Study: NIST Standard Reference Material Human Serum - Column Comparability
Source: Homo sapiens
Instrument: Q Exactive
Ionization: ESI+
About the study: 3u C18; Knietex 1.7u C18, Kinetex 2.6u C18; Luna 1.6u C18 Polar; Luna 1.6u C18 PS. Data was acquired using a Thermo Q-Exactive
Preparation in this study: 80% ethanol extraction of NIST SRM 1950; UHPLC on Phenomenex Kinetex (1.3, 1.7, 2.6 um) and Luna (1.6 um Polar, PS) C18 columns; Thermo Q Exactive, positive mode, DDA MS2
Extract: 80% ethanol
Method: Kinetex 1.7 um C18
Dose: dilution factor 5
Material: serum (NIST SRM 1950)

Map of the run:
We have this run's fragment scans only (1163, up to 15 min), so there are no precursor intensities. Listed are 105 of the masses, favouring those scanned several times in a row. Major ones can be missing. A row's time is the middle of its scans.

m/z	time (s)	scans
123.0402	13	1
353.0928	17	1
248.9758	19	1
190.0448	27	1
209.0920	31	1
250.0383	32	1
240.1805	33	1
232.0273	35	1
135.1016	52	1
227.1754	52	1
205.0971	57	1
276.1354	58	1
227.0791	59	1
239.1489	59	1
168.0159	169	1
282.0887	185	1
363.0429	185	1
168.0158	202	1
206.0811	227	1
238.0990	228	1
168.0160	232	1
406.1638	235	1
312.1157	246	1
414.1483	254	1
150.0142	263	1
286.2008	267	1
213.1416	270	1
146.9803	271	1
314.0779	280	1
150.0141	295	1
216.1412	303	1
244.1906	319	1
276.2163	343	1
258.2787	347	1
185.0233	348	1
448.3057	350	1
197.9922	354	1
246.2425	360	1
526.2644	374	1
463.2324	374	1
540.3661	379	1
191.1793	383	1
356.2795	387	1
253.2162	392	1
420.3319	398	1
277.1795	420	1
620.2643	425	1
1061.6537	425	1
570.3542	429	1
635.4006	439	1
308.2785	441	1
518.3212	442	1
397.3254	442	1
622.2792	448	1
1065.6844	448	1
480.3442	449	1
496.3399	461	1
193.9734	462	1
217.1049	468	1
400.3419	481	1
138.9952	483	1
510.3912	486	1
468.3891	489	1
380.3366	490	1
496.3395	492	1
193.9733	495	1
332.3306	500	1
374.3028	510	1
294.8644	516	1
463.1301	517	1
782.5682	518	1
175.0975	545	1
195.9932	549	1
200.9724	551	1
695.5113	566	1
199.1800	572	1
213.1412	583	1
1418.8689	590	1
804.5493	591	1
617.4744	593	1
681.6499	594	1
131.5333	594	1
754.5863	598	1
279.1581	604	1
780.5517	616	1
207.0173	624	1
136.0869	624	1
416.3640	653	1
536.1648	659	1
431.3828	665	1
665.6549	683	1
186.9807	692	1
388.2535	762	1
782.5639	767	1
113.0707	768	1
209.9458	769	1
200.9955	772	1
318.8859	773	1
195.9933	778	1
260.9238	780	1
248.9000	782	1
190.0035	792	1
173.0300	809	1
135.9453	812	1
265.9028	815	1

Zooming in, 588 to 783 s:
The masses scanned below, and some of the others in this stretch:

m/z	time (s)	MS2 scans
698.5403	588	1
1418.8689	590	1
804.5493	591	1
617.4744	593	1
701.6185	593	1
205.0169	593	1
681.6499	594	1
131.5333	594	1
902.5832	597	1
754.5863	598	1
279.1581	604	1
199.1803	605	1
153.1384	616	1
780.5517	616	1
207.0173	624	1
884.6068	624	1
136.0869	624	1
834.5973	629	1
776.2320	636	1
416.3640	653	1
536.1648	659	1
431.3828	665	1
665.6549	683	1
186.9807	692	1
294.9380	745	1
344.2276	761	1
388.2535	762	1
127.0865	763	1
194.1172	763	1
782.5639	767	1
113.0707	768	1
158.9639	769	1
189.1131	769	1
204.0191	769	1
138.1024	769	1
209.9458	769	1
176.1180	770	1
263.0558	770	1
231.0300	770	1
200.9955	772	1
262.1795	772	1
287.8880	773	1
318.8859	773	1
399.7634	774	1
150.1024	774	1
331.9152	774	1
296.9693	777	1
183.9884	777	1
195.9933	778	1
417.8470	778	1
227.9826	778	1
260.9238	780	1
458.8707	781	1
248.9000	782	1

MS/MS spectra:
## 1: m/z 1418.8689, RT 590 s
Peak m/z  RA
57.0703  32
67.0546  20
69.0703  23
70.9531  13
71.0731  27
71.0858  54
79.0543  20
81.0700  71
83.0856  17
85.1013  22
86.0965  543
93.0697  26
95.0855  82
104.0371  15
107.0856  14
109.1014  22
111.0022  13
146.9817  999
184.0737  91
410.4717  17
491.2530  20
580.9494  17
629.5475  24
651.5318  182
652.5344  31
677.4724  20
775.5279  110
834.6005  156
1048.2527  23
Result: No confident match or formula.

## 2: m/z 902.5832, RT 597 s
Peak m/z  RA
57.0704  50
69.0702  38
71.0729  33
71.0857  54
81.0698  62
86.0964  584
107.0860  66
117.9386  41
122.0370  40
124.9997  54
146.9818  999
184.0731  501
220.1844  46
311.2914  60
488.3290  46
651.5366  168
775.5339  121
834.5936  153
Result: No annotation.

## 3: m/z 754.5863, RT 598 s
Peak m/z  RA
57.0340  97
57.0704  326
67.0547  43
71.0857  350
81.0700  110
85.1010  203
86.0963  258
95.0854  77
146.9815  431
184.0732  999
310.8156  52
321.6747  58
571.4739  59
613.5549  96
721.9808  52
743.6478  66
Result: Not annotated.

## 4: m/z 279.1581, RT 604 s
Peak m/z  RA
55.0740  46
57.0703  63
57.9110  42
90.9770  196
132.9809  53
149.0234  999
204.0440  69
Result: Candidate ion formulas, none certain: C16H23O4+ 0.28.

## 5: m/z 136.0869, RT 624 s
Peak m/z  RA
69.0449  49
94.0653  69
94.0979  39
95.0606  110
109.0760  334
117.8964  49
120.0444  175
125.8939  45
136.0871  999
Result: Ion formula C7H10N3+; adduct and structure open. This scan alone may not settle the call. (p = 0.97).
Peak assignments: m/z 69.0449 C3H5N2+ (loss of C4H5N); m/z 94.0653 C6H8N+ (loss of CH2N2); m/z 95.0606 C5H7N2+ (loss of C2H3N); m/z 109.0760 C6H9N2+ (loss of HCN); m/z 136.0871 C7H10N3+ (precursor)

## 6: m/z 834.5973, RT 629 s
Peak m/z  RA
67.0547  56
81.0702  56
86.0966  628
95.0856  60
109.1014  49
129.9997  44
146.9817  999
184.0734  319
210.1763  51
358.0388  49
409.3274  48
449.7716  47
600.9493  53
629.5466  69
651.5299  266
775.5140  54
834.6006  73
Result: Likely formula C46H86NO8P ([M+Na]+, ion C46H86NNaO8P+). (p = 0.81). Class: Glycerophospholipids.
Peak assignments: m/z 67.0547 C5H7+; m/z 81.0702 C6H9+; m/z 86.0966 C5H12N+; m/z 95.0856 C7H11+; m/z 109.1014 C8H13+; m/z 146.9817 C2H5NaO4P+; m/z 409.3274 C23H46NaO4+; m/z 629.5466 C39H74NaO4+; m/z 834.6006 C46H86NNaO8P+ (precursor)

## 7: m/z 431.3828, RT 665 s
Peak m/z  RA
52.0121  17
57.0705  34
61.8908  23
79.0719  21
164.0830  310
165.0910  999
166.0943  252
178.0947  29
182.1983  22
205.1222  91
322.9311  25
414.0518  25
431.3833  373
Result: Candidate ion formulas, none certain: C24H51N2O4+ 0.27.

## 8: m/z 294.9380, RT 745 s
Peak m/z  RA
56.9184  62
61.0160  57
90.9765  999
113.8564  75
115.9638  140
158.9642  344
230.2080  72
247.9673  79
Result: Reads as salt cluster ion. (p = 0.80)

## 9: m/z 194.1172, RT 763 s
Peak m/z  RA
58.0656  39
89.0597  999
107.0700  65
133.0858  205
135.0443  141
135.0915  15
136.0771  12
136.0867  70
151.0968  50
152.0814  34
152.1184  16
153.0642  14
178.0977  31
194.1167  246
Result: Tentative composition C11H16NO2+. (p = 0.57).
Peak assignments: m/z 135.0443 C8H7O2+ (loss of C3H9N); m/z 194.1167 C11H16NO2+ (precursor)

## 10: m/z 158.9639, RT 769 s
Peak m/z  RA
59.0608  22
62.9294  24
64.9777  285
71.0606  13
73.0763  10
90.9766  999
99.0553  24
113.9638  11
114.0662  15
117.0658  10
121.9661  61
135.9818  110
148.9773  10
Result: Reads as salt cluster ion. (p = 0.80)

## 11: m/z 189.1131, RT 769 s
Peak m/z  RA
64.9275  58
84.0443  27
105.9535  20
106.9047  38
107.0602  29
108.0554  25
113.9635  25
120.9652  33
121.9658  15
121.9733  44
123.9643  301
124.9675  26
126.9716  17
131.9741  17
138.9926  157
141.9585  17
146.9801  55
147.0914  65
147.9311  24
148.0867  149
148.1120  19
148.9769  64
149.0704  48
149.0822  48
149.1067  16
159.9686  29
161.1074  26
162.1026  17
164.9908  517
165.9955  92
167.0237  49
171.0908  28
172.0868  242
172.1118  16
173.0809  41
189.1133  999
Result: Ion formula C10H13N4+; adduct and structure open. This scan alone may not settle the call.

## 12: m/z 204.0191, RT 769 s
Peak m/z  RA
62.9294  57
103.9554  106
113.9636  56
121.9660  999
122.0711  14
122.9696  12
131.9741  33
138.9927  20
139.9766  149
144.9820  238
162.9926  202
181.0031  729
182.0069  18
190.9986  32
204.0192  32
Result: Reads as metal adduct ion. (p = 0.71)

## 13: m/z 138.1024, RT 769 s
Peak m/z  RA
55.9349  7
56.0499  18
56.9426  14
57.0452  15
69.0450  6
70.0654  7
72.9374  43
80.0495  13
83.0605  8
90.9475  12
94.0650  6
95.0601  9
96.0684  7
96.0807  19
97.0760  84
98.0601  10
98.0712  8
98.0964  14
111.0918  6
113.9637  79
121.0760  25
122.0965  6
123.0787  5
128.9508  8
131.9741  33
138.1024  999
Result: Ion formula C7H12N3+; adduct and structure open.

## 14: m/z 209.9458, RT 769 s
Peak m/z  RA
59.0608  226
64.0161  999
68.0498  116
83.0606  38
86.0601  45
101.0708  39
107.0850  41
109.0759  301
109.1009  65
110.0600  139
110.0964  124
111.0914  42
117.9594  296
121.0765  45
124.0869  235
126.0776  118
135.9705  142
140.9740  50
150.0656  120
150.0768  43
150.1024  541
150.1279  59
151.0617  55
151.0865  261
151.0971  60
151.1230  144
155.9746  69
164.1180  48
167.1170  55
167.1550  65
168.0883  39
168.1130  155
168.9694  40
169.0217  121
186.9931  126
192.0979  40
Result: Reads as inorganic or metal-containing ion. This scan alone may not settle the call. (p = 0.78)

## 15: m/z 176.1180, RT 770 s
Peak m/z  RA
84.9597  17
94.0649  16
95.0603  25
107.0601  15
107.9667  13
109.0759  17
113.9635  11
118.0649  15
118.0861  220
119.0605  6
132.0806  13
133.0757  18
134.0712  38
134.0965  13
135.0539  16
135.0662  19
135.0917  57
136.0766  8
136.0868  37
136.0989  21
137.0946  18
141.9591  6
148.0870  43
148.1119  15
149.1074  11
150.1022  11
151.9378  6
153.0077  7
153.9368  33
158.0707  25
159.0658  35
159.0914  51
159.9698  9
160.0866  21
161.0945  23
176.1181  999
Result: Tentative composition C10H14N3+.

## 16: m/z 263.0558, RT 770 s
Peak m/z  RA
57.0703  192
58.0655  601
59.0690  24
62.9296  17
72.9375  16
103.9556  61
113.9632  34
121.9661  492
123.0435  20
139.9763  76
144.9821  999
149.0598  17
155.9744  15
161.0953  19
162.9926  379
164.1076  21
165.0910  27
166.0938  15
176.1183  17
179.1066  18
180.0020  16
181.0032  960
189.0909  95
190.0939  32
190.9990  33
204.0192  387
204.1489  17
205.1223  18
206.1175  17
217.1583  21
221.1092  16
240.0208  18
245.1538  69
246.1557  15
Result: Unknown.

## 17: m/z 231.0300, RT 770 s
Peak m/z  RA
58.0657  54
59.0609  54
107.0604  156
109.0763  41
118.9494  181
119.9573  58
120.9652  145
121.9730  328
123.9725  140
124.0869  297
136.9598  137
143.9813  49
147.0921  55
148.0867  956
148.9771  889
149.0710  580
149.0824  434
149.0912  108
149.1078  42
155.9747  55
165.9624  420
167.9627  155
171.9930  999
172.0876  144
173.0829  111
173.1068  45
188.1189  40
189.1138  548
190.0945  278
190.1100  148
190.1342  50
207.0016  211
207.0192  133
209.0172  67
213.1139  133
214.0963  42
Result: Likely iron adduct ion: FeC6H13N3O3+. This scan alone may not settle the call. (p = 0.70)

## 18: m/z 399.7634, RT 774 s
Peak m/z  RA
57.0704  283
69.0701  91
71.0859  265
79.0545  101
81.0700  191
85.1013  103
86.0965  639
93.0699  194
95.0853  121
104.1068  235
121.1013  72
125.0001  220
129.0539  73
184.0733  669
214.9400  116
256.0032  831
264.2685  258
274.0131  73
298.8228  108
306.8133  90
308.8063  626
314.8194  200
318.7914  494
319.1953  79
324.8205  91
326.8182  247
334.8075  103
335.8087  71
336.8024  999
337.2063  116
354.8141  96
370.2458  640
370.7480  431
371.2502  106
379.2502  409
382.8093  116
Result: No confident match or formula.

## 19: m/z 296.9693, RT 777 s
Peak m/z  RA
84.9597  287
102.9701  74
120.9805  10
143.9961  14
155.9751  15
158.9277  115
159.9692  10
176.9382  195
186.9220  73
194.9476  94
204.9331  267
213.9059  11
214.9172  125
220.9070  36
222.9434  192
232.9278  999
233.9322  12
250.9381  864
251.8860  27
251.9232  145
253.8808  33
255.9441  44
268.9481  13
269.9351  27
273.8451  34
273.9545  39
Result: Reads as inorganic or metal-containing ion. (p = 0.80)

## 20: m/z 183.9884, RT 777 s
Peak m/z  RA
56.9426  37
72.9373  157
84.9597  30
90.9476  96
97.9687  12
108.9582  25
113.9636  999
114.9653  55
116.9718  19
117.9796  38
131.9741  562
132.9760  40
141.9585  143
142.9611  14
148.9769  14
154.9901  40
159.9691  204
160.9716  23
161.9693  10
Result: Reads as inorganic or metal-containing ion. (p = 0.80)

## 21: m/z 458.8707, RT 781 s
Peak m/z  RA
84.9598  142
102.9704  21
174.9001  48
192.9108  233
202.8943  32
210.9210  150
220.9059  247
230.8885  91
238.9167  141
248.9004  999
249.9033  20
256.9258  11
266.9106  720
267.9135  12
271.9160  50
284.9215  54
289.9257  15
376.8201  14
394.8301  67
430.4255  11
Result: Reads as inorganic or metal-containing ion. (p = 0.80)

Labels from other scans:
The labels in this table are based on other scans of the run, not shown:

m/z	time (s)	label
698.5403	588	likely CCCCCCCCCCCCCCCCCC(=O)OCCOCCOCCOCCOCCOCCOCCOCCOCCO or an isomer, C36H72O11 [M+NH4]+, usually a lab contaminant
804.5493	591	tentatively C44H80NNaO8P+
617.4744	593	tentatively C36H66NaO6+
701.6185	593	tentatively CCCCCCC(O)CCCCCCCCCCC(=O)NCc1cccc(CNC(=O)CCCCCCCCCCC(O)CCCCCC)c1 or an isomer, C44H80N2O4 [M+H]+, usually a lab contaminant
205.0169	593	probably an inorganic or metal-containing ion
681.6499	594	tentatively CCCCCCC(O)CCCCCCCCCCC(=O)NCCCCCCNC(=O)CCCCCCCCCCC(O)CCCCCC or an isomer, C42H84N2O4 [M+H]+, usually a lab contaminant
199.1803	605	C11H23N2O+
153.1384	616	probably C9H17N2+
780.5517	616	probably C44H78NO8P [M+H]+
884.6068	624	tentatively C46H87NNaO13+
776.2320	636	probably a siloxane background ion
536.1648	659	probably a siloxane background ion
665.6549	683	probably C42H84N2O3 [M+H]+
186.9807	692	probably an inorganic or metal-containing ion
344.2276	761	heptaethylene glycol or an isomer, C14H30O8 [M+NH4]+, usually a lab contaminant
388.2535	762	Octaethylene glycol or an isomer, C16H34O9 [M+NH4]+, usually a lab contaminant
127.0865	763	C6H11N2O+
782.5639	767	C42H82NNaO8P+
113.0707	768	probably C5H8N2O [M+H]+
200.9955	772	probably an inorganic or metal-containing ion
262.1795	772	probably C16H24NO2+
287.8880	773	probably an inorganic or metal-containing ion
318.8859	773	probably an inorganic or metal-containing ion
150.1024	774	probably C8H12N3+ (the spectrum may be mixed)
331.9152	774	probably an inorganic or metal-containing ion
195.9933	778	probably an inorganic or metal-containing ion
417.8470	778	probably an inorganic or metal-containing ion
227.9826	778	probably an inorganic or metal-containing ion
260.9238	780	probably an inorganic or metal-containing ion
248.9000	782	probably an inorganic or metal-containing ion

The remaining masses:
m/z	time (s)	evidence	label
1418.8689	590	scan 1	unassigned
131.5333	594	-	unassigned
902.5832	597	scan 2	unassigned
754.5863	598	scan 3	unassigned
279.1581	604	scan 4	unassigned
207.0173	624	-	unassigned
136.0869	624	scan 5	probably C7H10N3+
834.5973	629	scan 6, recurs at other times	probably C46H86NO8P [M+Na]+ (perhaps background, or a peak's tail)
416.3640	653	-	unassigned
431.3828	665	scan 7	unassigned
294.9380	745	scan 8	probably a salt cluster ion
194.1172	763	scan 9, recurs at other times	tentatively C11H16NO2+ (perhaps background, or a peak's tail)
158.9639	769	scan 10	probably a salt cluster ion
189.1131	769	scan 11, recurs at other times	probably C10H13N4+ (perhaps background, or a peak's tail)
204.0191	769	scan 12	probably a metal adduct ion
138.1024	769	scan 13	probably C7H12N3+
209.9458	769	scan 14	probably an inorganic or metal-containing ion
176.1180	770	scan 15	tentatively C10H14N3+
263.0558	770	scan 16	unassigned
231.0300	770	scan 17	probably an iron adduct ion
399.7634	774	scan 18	unassigned
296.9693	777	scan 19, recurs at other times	probably an inorganic or metal-containing ion (perhaps background, or a peak's tail)
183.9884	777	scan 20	probably an inorganic or metal-containing ion
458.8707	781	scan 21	probably an inorganic or metal-containing ion